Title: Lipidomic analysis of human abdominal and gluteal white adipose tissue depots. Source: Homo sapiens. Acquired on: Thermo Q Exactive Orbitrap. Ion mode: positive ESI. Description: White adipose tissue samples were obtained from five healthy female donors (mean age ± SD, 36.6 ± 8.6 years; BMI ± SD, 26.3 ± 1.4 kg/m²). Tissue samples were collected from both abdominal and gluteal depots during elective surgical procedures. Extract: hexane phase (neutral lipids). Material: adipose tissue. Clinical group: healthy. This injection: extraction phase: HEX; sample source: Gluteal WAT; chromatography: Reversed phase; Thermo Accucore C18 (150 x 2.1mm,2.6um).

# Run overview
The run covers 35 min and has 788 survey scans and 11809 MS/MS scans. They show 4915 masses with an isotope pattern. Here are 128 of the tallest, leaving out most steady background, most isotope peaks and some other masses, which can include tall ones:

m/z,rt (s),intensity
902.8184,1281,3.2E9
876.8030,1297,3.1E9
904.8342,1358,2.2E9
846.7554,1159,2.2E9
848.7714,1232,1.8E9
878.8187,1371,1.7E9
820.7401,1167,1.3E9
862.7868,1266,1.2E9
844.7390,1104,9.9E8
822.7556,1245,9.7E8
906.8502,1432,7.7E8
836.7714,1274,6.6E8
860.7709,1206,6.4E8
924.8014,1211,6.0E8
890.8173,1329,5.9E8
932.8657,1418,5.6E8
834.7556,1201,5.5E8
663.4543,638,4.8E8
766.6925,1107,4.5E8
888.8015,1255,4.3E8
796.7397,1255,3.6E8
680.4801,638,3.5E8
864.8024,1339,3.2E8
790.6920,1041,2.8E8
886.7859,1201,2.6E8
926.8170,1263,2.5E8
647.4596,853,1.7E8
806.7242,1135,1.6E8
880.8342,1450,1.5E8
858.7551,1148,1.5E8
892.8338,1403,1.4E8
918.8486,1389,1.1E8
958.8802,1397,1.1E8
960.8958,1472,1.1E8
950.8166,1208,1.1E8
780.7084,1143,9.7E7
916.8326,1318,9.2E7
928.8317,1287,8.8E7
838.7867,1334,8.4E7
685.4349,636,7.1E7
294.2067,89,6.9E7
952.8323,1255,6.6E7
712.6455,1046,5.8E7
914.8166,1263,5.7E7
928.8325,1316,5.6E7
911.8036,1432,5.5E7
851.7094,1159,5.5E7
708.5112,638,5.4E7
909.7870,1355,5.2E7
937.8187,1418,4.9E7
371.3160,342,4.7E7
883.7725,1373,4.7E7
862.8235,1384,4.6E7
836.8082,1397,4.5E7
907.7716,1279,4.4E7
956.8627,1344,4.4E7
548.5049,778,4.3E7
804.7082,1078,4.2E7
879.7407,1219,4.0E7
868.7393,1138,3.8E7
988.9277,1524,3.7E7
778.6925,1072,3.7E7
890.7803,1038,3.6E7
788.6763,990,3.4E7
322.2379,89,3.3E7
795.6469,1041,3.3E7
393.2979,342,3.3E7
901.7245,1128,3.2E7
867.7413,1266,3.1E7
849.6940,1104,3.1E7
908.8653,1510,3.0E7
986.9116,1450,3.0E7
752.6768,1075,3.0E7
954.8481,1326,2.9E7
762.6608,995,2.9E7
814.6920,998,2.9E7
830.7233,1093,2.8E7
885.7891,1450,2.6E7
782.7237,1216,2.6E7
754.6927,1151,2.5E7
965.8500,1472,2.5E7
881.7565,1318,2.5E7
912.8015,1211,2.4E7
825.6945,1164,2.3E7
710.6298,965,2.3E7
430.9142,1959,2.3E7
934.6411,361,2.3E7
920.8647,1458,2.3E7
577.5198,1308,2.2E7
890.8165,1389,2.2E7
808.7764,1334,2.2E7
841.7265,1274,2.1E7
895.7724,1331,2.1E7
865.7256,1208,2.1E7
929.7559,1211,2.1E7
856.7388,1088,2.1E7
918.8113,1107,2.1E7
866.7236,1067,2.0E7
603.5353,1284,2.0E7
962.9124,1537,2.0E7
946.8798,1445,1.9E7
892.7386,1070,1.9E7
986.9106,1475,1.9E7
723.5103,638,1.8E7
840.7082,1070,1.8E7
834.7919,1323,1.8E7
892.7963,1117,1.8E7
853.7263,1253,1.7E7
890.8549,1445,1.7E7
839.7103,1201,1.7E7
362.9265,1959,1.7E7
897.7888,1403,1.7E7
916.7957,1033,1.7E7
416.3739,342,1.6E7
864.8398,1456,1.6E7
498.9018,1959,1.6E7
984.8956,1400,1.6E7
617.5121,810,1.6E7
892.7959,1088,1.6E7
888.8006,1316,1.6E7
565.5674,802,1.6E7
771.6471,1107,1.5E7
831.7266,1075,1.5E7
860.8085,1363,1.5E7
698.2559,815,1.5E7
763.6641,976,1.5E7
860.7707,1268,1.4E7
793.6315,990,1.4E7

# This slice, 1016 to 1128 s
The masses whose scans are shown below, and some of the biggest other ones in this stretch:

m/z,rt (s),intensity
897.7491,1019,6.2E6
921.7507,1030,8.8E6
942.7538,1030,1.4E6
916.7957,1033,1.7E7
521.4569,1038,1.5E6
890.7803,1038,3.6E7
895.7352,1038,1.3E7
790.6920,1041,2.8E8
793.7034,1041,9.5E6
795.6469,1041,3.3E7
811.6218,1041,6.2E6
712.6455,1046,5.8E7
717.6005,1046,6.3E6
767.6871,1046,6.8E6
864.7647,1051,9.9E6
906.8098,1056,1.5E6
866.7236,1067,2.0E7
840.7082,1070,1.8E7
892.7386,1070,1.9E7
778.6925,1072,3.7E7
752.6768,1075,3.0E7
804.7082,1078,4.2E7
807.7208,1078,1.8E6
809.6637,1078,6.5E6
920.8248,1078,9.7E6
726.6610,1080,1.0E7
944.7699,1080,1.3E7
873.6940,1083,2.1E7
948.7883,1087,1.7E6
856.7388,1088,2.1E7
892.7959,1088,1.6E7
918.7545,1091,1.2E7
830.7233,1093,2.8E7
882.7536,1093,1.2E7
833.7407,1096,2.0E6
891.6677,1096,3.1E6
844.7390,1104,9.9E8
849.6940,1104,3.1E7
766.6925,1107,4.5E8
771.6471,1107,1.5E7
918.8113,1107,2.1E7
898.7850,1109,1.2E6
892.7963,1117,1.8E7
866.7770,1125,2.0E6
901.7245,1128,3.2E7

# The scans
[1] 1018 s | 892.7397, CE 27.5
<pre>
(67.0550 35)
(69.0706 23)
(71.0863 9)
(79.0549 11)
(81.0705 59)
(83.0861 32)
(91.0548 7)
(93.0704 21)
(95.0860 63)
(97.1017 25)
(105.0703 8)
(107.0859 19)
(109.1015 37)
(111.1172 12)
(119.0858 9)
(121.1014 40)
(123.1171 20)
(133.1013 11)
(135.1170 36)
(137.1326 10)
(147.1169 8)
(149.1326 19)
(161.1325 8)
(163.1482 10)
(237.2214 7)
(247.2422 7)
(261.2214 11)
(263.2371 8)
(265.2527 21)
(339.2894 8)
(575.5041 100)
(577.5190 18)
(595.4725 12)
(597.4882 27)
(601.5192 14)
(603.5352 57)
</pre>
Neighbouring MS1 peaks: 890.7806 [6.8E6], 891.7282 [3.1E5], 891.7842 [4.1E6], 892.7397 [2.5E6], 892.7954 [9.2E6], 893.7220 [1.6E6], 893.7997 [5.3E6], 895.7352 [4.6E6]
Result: C57H98NO6+; most likely C57H94O6 as [M+NH4]+. No structure assigned.
Peak assignments:
  603.5352 = C39H71O4+
  597.4882 = C39H65O4+
  575.5041 = C37H67O4+
  265.2527 = C18H33O+
  263.2371 = C18H31O+
  261.2214 = C18H29O+
  247.2422 = C18H31+
  237.2214 = C16H29O+
  163.1482 = C12H19+
  161.1325 = C12H17+
  147.1169 = C11H15+
  137.1326 = C10H17+
  133.1013 = C10H13+
  119.0858 = C9H11+
  111.1172 = C8H15+
  109.1015 = C8H13+
  107.0859 = C8H11+
  105.0703 = C8H9+
  97.1017 = C7H13+
  95.0860 = C7H11+
  93.0704 = C7H9+
  91.0548 = C7H7+
  83.0861 = C6H11+
  81.0705 = C6H9+
  79.0549 = C6H7+
  71.0863 = C5H11+
  69.0706 = C5H9+
  67.0550 = C5H7+

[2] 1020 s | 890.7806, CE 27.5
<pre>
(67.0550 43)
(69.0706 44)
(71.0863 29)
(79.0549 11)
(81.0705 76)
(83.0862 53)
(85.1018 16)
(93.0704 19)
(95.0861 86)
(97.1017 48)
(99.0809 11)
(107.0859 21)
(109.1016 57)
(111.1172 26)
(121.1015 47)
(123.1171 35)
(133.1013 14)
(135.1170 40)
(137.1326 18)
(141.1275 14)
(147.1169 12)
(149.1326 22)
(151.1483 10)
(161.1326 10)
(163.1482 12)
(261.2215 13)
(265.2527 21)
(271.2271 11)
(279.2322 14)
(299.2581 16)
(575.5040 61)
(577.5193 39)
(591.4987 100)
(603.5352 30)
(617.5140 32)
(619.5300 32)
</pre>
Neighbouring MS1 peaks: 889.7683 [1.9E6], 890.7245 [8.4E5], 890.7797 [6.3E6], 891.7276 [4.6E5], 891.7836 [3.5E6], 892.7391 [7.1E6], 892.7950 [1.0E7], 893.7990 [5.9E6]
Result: C55H104NO7+; most likely C55H100O7 as [M+NH4]+. No structure assigned.
Peak assignments:
  603.5352 = C39H71O4+
  591.4987 = C37H67O5+
  575.5040 = C37H67O4+
  279.2322 = C18H31O2+
  271.2271 = C16H31O3+
  261.2215 = C18H29O+
  163.1482 = C12H19+
  161.1326 = C12H17+
  151.1483 = C11H19+
  147.1169 = C11H15+
  141.1275 = C9H17O+
  137.1326 = C10H17+
  133.1013 = C10H13+
  111.1172 = C8H15+
  109.1016 = C8H13+
  107.0859 = C8H11+
  99.0809 = C6H11O+
  97.1017 = C7H13+
  95.0861 = C7H11+
  93.0704 = C7H9+
  85.1018 = C6H13+
  83.0862 = C6H11+
  81.0705 = C6H9+
  79.0549 = C6H7+
  71.0863 = C5H11+
  69.0706 = C5H9+
  67.0550 = C5H7+

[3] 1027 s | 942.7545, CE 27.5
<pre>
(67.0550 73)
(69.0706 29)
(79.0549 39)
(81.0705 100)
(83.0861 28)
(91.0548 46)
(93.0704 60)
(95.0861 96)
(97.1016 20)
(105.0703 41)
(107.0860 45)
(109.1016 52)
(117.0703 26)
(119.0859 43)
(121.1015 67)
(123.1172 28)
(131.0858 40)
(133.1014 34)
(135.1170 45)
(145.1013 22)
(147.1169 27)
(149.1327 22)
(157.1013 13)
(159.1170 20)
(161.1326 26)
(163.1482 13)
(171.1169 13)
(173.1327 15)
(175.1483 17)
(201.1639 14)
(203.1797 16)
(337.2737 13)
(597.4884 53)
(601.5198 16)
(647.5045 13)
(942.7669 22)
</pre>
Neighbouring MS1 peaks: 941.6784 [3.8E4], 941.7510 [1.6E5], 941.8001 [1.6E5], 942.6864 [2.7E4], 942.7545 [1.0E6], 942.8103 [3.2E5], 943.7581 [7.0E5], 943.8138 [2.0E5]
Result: triacylglycerol; TG 58:11; C61H96O6; [M+NH4]+.
Peak assignments:
  942.7669 = C61H100NO6+ (precursor)
  647.5045 = C43H67O4+
  601.5198 = C39H69O4+
  597.4884 = C39H65O4+
  203.1797 = C15H23+
  201.1639 = C15H21+
  175.1483 = C13H19+
  173.1327 = C13H17+
  171.1169 = C13H15+
  163.1482 = C12H19+
  161.1326 = C12H17+
  159.1170 = C12H15+
  157.1013 = C12H13+
  147.1169 = C11H15+
  145.1013 = C11H13+
  133.1014 = C10H13+
  131.0858 = C10H11+
  119.0859 = C9H11+
  117.0703 = C9H9+
  109.1016 = C8H13+
  107.0860 = C8H11+
  105.0703 = C8H9+
  97.1016 = C7H13+
  95.0861 = C7H11+
  93.0704 = C7H9+
  91.0548 = C7H7+
  83.0861 = C6H11+
  81.0705 = C6H9+
  79.0549 = C6H7+
  69.0706 = C5H9+
  67.0550 = C5H7+

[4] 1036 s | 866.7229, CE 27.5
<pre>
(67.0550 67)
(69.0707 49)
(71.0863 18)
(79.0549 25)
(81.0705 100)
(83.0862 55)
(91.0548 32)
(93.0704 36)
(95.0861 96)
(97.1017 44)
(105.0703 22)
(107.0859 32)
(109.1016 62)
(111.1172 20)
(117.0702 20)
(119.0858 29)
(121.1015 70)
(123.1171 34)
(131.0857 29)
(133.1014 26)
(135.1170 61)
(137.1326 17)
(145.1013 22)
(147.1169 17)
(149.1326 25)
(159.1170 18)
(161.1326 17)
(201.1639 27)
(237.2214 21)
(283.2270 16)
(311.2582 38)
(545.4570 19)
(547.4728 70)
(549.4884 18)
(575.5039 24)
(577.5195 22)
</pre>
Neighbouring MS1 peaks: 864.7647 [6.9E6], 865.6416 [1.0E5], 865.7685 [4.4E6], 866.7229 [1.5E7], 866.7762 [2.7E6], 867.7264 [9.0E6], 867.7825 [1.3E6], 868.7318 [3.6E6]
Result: Ion formula probably C53H97NNaO6+. This ion alone may not settle the call.
Peak assignments:
  283.2270 = C17H31O3+
  237.2214 = C16H29O+
  201.1639 = C15H21+
  161.1326 = C12H17+
  159.1170 = C12H15+
  147.1169 = C11H15+
  145.1013 = C11H13+
  137.1326 = C10H17+
  133.1014 = C10H13+
  131.0857 = C10H11+
  119.0858 = C9H11+
  117.0702 = C9H9+
  111.1172 = C8H15+
  109.1016 = C8H13+
  107.0859 = C8H11+
  105.0703 = C8H9+
  97.1017 = C7H13+
  95.0861 = C7H11+
  93.0704 = C7H9+
  91.0548 = C7H7+
  83.0862 = C6H11+
  81.0705 = C6H9+
  79.0549 = C6H7+
  71.0863 = C5H11+
  69.0707 = C5H9+
  67.0550 = C5H7+

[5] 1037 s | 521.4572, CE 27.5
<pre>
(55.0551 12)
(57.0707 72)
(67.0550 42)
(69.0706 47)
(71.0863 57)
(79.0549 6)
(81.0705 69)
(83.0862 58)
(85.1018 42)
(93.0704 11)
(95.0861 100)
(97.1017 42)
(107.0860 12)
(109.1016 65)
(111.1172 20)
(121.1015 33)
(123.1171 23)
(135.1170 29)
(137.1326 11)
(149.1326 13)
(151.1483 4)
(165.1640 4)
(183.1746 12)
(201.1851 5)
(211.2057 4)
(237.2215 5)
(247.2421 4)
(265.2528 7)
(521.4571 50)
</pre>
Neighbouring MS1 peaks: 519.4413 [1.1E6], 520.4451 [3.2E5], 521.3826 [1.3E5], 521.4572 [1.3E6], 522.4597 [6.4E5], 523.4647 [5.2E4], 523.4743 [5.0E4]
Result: The ion is C33H61O4+.
Peak assignments:
  521.4571 = C33H61O4+ (precursor)
  265.2528 = C18H33O+
  247.2421 = C18H31+
  237.2215 = C16H29O+
  211.2057 = C14H27O+
  201.1851 = C12H25O2+
  183.1746 = C12H23O+
  165.1640 = C12H21+
  151.1483 = C11H19+
  137.1326 = C10H17+
  111.1172 = C8H15+
  109.1016 = C8H13+
  107.0860 = C8H11+
  97.1017 = C7H13+
  95.0861 = C7H11+
  93.0704 = C7H9+
  85.1018 = C6H13+
  83.0862 = C6H11+
  81.0705 = C6H9+
  79.0549 = C6H7+
  71.0863 = C5H11+
  69.0706 = C5H9+
  67.0550 = C5H7+
  57.0707 = C4H9+
  55.0551 = C4H7+

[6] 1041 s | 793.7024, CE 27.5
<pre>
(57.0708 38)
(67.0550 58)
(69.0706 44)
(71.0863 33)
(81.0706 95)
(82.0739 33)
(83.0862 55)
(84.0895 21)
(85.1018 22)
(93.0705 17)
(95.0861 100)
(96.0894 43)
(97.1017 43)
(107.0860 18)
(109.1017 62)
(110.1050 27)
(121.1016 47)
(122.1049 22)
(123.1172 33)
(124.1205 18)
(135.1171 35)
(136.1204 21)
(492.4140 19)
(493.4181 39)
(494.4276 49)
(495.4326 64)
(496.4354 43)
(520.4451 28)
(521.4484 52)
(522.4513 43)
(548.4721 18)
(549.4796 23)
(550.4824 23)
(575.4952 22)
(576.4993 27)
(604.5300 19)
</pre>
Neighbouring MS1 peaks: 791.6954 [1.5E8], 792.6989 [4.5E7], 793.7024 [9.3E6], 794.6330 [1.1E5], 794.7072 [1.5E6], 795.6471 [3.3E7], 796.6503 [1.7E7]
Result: The ion is C48H93N2O6+. This ion alone may not settle the call.
Peak assignments:
  576.4993 = C36H66NO4+
  575.4952 = C36H65NO4+•
  109.1017 = C8H13+
  107.0860 = C8H11+
  97.1017 = C7H13+
  95.0861 = C7H11+
  93.0705 = C7H9+
  85.1018 = C6H13+
  83.0862 = C6H11+
  81.0706 = C6H9+
  71.0863 = C5H11+
  69.0706 = C5H9+
  67.0550 = C5H7+
  57.0708 = C4H9+

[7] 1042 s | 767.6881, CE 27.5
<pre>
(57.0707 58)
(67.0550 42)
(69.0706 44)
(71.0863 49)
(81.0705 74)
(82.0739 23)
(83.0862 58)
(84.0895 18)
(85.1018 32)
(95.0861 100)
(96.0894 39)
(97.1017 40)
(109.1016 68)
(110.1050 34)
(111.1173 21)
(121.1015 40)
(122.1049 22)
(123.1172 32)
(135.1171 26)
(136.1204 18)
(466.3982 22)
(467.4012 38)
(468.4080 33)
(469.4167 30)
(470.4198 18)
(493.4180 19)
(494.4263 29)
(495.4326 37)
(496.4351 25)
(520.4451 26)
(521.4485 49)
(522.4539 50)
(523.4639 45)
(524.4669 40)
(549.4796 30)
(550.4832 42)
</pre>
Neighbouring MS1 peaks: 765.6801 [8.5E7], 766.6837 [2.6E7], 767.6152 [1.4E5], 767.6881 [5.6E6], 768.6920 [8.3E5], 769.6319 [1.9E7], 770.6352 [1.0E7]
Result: The ion is C46H91N2O6+. This ion alone may not settle the call.
Peak assignments:
  522.4539 = C32H60NO4+
  468.4080 = C28H54NO4+
  111.1173 = C8H15+
  109.1016 = C8H13+
  97.1017 = C7H13+
  95.0861 = C7H11+
  85.1018 = C6H13+
  83.0862 = C6H11+
  81.0705 = C6H9+
  71.0863 = C5H11+
  69.0706 = C5H9+
  67.0550 = C5H7+
  57.0707 = C4H9+

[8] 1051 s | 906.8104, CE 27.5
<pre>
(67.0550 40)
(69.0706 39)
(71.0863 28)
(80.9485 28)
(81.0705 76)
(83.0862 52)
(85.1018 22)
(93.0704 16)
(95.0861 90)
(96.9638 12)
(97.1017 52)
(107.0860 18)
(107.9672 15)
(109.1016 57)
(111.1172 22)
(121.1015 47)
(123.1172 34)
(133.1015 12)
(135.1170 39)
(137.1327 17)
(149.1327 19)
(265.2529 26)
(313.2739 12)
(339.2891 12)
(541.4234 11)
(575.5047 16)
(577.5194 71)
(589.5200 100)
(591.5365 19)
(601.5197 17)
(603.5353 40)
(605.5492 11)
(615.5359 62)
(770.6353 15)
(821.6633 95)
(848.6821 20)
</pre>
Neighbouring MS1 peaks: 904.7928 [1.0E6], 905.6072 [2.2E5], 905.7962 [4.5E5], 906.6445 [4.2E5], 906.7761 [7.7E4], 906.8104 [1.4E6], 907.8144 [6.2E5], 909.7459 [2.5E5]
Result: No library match. No confident formula. By mass alone: 137.1327 C10H17+, 133.1015 C10H13+, 111.1172 C8H15+, 109.1016 C8H13+, 107.0860 C8H11+, 97.1017 C7H13+, 95.0861 C7H11+, 93.0704 C7H9+, 85.1018 C6H13+, 83.0862 C6H11+, 81.0705 C6H9+, 71.0863 C5H11+, 69.0706 C5H9+, 67.0550 C5H7+.

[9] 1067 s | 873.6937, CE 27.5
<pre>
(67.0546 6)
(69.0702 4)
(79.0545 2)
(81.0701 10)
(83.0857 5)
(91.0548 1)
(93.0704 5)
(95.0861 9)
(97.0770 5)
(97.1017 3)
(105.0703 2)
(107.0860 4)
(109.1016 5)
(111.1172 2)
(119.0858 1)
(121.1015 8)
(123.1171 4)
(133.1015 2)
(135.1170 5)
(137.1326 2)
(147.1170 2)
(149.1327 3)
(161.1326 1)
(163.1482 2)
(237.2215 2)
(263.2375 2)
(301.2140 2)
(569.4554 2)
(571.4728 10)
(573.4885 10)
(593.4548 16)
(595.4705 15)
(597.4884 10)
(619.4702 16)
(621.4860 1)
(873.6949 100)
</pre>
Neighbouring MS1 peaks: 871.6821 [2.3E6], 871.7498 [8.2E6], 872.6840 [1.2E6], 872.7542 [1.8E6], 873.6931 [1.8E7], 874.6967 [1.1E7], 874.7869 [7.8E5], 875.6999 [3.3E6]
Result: Ion formula probably C55H94NaO6+.
Peak assignments:
  873.6949 = C55H94NaO6+ (precursor)
  621.4860 = C39H66NaO4+
  619.4702 = C39H64NaO4+
  595.4705 = C37H64NaO4+
  593.4548 = C37H62NaO4+
  569.4554 = C35H62NaO4+
  301.2140 = C18H30NaO2+
  263.2375 = C18H31O+
  237.2215 = C16H29O+
  163.1482 = C12H19+
  161.1326 = C12H17+
  147.1170 = C11H15+
  137.1326 = C10H17+
  133.1015 = C10H13+
  119.0858 = C9H11+
  111.1172 = C8H15+
  109.1016 = C8H13+
  107.0860 = C8H11+
  105.0703 = C8H9+
  97.1017 = C7H13+
  95.0861 = C7H11+
  93.0704 = C7H9+
  91.0548 = C7H7+
  83.0857 = C6H11+
  81.0701 = C6H9+
  79.0545 = C6H7+
  69.0702 = C5H9+
  67.0546 = C5H7+

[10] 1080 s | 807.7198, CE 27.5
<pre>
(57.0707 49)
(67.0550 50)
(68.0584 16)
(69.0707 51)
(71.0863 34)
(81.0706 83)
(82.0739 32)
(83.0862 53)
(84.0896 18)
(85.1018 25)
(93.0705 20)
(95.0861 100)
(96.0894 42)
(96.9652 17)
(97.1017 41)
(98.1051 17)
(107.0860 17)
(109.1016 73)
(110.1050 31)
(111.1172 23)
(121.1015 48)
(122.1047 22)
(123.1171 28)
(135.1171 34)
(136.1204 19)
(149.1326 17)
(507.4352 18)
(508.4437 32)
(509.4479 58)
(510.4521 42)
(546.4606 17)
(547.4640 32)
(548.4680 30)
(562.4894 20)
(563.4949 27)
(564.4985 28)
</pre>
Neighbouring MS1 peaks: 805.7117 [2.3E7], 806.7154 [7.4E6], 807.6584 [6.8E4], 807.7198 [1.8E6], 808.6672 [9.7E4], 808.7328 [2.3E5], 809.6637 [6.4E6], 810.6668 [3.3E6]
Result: Ion formula probably C49H95N2O6+. This ion alone may not settle the call.
Peak assignments:
  563.4949 = C35H65NO4+•
  548.4680 = C34H62NO4+
  510.4521 = C31H60NO4+
  111.1172 = C8H15+
  109.1016 = C8H13+
  107.0860 = C8H11+
  97.1017 = C7H13+
  95.0861 = C7H11+
  93.0705 = C7H9+
  85.1018 = C6H13+
  83.0862 = C6H11+
  81.0706 = C6H9+
  71.0863 = C5H11+
  69.0707 = C5H9+
  67.0550 = C5H7+
  57.0707 = C4H9+

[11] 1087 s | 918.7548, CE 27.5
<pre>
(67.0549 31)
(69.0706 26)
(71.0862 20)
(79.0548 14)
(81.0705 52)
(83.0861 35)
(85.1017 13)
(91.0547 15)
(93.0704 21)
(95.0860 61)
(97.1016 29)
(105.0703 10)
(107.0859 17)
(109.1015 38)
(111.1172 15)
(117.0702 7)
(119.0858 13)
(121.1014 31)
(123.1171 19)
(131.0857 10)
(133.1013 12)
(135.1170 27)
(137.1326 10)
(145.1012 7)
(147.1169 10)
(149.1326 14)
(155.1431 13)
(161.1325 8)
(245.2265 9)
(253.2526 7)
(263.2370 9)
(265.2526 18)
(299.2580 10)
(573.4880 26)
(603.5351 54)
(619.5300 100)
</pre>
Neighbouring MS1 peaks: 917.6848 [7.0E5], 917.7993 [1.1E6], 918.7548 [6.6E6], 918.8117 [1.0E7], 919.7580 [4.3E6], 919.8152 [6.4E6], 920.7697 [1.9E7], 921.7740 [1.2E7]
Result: The ion is C59H100NO6+. The spectrum may be mixed.
Peak assignments:
  245.2265 = C18H29+
  161.1325 = C12H17+
  155.1431 = C10H19O+
  147.1169 = C11H15+
  145.1012 = C11H13+
  137.1326 = C10H17+
  133.1013 = C10H13+
  131.0857 = C10H11+
  119.0858 = C9H11+
  117.0702 = C9H9+
  111.1172 = C8H15+
  109.1015 = C8H13+
  107.0859 = C8H11+
  105.0703 = C8H9+
  97.1016 = C7H13+
  95.0860 = C7H11+
  93.0704 = C7H9+
  91.0547 = C7H7+
  85.1017 = C6H13+
  83.0861 = C6H11+
  81.0705 = C6H9+
  79.0548 = C6H7+
  71.0862 = C5H11+
  69.0706 = C5H9+
  67.0549 = C5H7+

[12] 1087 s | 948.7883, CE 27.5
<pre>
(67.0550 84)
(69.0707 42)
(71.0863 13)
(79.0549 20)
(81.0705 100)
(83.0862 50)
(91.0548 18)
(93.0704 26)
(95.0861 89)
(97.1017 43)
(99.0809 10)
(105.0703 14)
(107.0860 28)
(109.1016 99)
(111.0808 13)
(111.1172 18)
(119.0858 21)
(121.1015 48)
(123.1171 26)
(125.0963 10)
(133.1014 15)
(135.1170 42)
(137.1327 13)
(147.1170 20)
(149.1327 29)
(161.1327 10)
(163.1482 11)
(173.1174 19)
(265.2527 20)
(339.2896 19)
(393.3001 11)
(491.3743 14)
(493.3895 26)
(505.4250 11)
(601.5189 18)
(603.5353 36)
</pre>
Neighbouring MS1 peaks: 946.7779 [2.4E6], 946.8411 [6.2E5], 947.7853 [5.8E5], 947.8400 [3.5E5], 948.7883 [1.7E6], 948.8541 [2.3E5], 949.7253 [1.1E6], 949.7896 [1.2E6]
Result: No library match. No confident formula. By mass alone: 161.1327 C12H17+, 147.1170 C11H15+, 137.1327 C10H17+, 133.1014 C10H13+, 125.0963 C8H13O+, 119.0858 C9H11+, 111.1172 C8H15+, 111.0808 C7H11O+, 109.1016 C8H13+, 107.0860 C8H11+, 105.0703 C8H9+, 99.0809 C6H11O+, 97.1017 C7H13+, 95.0861 C7H11+, 93.0704 C7H9+, 91.0548 C7H7+, 83.0862 C6H11+, 81.0705 C6H9+, 79.0549 C6H7+, 71.0863 C5H11+, 69.0707 C5H9+, 67.0550 C5H7+. Possible markers: 91.0548 (benzyl or tropylium).

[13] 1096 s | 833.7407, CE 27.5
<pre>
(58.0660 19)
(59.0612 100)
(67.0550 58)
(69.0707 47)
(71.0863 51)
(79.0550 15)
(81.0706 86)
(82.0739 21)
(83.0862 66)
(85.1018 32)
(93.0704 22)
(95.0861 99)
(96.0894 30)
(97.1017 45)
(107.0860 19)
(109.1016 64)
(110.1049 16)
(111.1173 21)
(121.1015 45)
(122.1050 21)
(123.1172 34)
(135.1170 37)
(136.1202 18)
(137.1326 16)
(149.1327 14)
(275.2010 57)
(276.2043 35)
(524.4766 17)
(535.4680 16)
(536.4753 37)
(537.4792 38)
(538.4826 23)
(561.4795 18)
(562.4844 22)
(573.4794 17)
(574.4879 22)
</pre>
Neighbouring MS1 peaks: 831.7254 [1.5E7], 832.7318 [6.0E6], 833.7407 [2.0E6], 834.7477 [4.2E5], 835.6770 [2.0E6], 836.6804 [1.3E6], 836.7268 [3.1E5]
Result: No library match. No confident formula. By mass alone: 137.1326 C10H17+, 111.1173 C8H15+, 109.1016 C8H13+, 107.0860 C8H11+, 97.1017 C7H13+, 95.0861 C7H11+, 93.0704 C7H9+, 85.1018 C6H13+, 83.0862 C6H11+, 81.0706 C6H9+, 79.0550 C6H7+, 71.0863 C5H11+, 69.0707 C5H9+, 67.0550 C5H7+.

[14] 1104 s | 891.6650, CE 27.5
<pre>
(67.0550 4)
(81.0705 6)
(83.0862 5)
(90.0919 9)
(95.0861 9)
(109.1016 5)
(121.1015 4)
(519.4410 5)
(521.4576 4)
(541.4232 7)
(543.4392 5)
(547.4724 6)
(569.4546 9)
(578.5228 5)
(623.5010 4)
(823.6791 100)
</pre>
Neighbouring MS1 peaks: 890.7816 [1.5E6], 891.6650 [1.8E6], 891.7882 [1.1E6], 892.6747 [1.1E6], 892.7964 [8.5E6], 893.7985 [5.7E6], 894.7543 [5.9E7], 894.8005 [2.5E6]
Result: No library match. No confident formula. By mass alone: 109.1016 C8H13+, 95.0861 C7H11+, 90.0919 C4H12NO+, 81.0705 C6H9+.

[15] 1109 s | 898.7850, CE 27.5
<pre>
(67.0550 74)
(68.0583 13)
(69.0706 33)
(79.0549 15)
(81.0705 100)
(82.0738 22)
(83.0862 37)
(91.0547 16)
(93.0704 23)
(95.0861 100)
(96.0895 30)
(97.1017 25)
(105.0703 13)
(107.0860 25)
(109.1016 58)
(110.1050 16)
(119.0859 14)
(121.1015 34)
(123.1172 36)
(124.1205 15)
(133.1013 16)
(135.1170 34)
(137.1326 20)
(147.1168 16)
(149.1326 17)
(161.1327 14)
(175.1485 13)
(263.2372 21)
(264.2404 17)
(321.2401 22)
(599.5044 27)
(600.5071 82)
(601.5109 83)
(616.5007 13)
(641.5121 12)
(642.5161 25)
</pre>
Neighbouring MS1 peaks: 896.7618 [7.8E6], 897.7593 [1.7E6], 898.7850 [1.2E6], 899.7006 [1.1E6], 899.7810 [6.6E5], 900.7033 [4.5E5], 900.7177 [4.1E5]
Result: Ion formula probably C55H105NNaO6+. This ion alone may not settle the call.
Peak assignments:
  641.5121 = C39H70NaO5+
  599.5044 = C37H68NaO4+
  263.2372 = C18H31O+
  175.1485 = C13H19+
  161.1327 = C12H17+
  147.1168 = C11H15+
  137.1326 = C10H17+
  133.1013 = C10H13+
  119.0859 = C9H11+
  109.1016 = C8H13+
  107.0860 = C8H11+
  105.0703 = C8H9+
  97.1017 = C7H13+
  95.0861 = C7H11+
  93.0704 = C7H9+
  91.0547 = C7H7+
  83.0862 = C6H11+
  81.0705 = C6H9+
  79.0549 = C6H7+
  69.0706 = C5H9+
  67.0550 = C5H7+

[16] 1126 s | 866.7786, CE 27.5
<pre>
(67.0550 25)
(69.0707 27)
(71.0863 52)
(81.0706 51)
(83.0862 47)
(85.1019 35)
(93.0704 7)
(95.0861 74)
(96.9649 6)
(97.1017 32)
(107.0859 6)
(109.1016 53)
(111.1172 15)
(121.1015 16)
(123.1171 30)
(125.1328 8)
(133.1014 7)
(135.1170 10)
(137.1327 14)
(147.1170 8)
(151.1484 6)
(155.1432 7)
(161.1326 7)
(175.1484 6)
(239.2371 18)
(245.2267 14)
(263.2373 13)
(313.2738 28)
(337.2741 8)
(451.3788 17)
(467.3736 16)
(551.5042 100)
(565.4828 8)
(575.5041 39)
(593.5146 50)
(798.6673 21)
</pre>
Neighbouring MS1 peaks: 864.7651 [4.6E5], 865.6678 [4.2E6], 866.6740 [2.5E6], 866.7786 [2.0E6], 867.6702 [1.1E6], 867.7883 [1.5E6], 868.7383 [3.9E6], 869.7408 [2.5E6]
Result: Ion formula probably C53H104NO7+. The spectrum may be mixed.
Peak assignments:
  593.5146 = C37H69O5+
  551.5042 = C35H67O4+
  467.3736 = C28H51O5+
  451.3788 = C28H51O4+
  337.2741 = C21H37O3+
  263.2373 = C18H31O+
  245.2267 = C18H29+
  239.2371 = C16H31O+
  175.1484 = C13H19+
  161.1326 = C12H17+
  155.1432 = C10H19O+
  151.1484 = C11H19+
  147.1170 = C11H15+
  137.1327 = C10H17+
  133.1014 = C10H13+
  125.1328 = C9H17+
  111.1172 = C8H15+
  109.1016 = C8H13+
  107.0859 = C8H11+
  97.1017 = C7H13+
  95.0861 = C7H11+
  93.0704 = C7H9+
  85.1019 = C6H13+
  83.0862 = C6H11+
  81.0706 = C6H9+
  71.0863 = C5H11+
  69.0707 = C5H9+
  67.0550 = C5H7+

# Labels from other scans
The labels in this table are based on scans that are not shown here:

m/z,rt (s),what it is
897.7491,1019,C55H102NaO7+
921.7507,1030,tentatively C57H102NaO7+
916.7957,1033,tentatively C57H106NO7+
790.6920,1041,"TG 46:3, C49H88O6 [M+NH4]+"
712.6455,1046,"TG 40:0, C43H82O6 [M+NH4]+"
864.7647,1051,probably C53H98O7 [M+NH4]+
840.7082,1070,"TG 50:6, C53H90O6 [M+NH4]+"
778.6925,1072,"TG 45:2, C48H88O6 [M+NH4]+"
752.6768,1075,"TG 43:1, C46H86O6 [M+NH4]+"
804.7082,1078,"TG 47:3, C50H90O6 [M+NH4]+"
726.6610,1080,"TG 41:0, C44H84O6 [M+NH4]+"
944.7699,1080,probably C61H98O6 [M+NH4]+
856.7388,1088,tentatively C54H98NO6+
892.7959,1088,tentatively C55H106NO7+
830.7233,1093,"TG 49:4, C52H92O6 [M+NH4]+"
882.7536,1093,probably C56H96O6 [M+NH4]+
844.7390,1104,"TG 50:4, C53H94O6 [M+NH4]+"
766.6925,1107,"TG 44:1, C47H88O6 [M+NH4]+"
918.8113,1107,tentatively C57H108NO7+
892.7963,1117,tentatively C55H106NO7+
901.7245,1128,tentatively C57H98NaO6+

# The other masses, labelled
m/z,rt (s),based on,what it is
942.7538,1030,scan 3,"TG 58:11, C61H96O6 [M+NH4]+"
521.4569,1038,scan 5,C33H61O4+
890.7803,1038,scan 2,probably C55H100O7 [M+NH4]+
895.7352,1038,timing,probably [M+Na]+ of the molecule that gives 890.7803 (C55H100O7)
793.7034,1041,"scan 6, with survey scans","probably an isotope peak of 790.6920, and not the ion that its scan alone suggests"
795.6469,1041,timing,probably [M+Na]+ of the molecule that gives 790.6920 (TG 46:3)
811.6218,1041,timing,probably [M+K]+ of the molecule that gives 790.6920 (TG 46:3)
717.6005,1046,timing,probably [M+Na]+ of the molecule that gives 712.6455 (TG 40:0)
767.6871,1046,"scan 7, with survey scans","probably an isotope peak of 764.6767, and not the ion that its scan alone suggests"
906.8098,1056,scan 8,unassigned
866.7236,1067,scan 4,tentatively C53H97NNaO6+
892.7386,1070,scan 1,probably C57H94O6 [M+NH4]+
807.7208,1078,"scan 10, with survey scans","probably an isotope peak of 804.7082, and not the ion that its scan alone suggests"
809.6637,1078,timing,probably [M+Na]+ of the molecule that gives 804.7082 (TG 47:3)
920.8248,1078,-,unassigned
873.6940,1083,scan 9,tentatively C55H94NaO6+
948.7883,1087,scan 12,unassigned
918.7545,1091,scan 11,C59H100NO6+ (the spectrum may be mixed)
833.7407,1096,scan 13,unassigned
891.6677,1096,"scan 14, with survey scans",probably an isotope peak of 889.6686
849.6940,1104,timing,probably [M+Na]+ of the molecule that gives 844.7390 (TG 50:4)
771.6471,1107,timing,probably [M+Na]+ of the molecule that gives 766.6925 (TG 44:1)
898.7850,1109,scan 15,tentatively C55H105NNaO6+
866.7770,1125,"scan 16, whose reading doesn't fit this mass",unassigned

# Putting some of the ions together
- At 1038 s, 2 masses probably come from one molecule, C55H100O7: 890.7803 [M+NH4]+ and 895.7352 [M+Na]+.
- At 1041 s, 3 masses probably come from one molecule, TG 46:3 (C49H88O6): 790.6920 [M+NH4]+, 795.6469 [M+Na]+ and 811.6218 [M+K]+.
- At 1046 s, 2 masses probably come from one molecule, TG 40:0 (C43H82O6): 712.6455 [M+NH4]+ and 717.6005 [M+Na]+.
- At 1078 s, 2 masses probably come from one molecule, TG 47:3 (C50H90O6): 804.7082 [M+NH4]+ and 809.6637 [M+Na]+.
- At 1104 s, 2 masses probably come from one molecule, TG 50:4 (C53H94O6): 844.7390 [M+NH4]+ and 849.6940 [M+Na]+.
- At 1107 s, 2 masses probably come from one molecule, TG 44:1 (C47H88O6): 766.6925 [M+NH4]+ and 771.6471 [M+Na]+.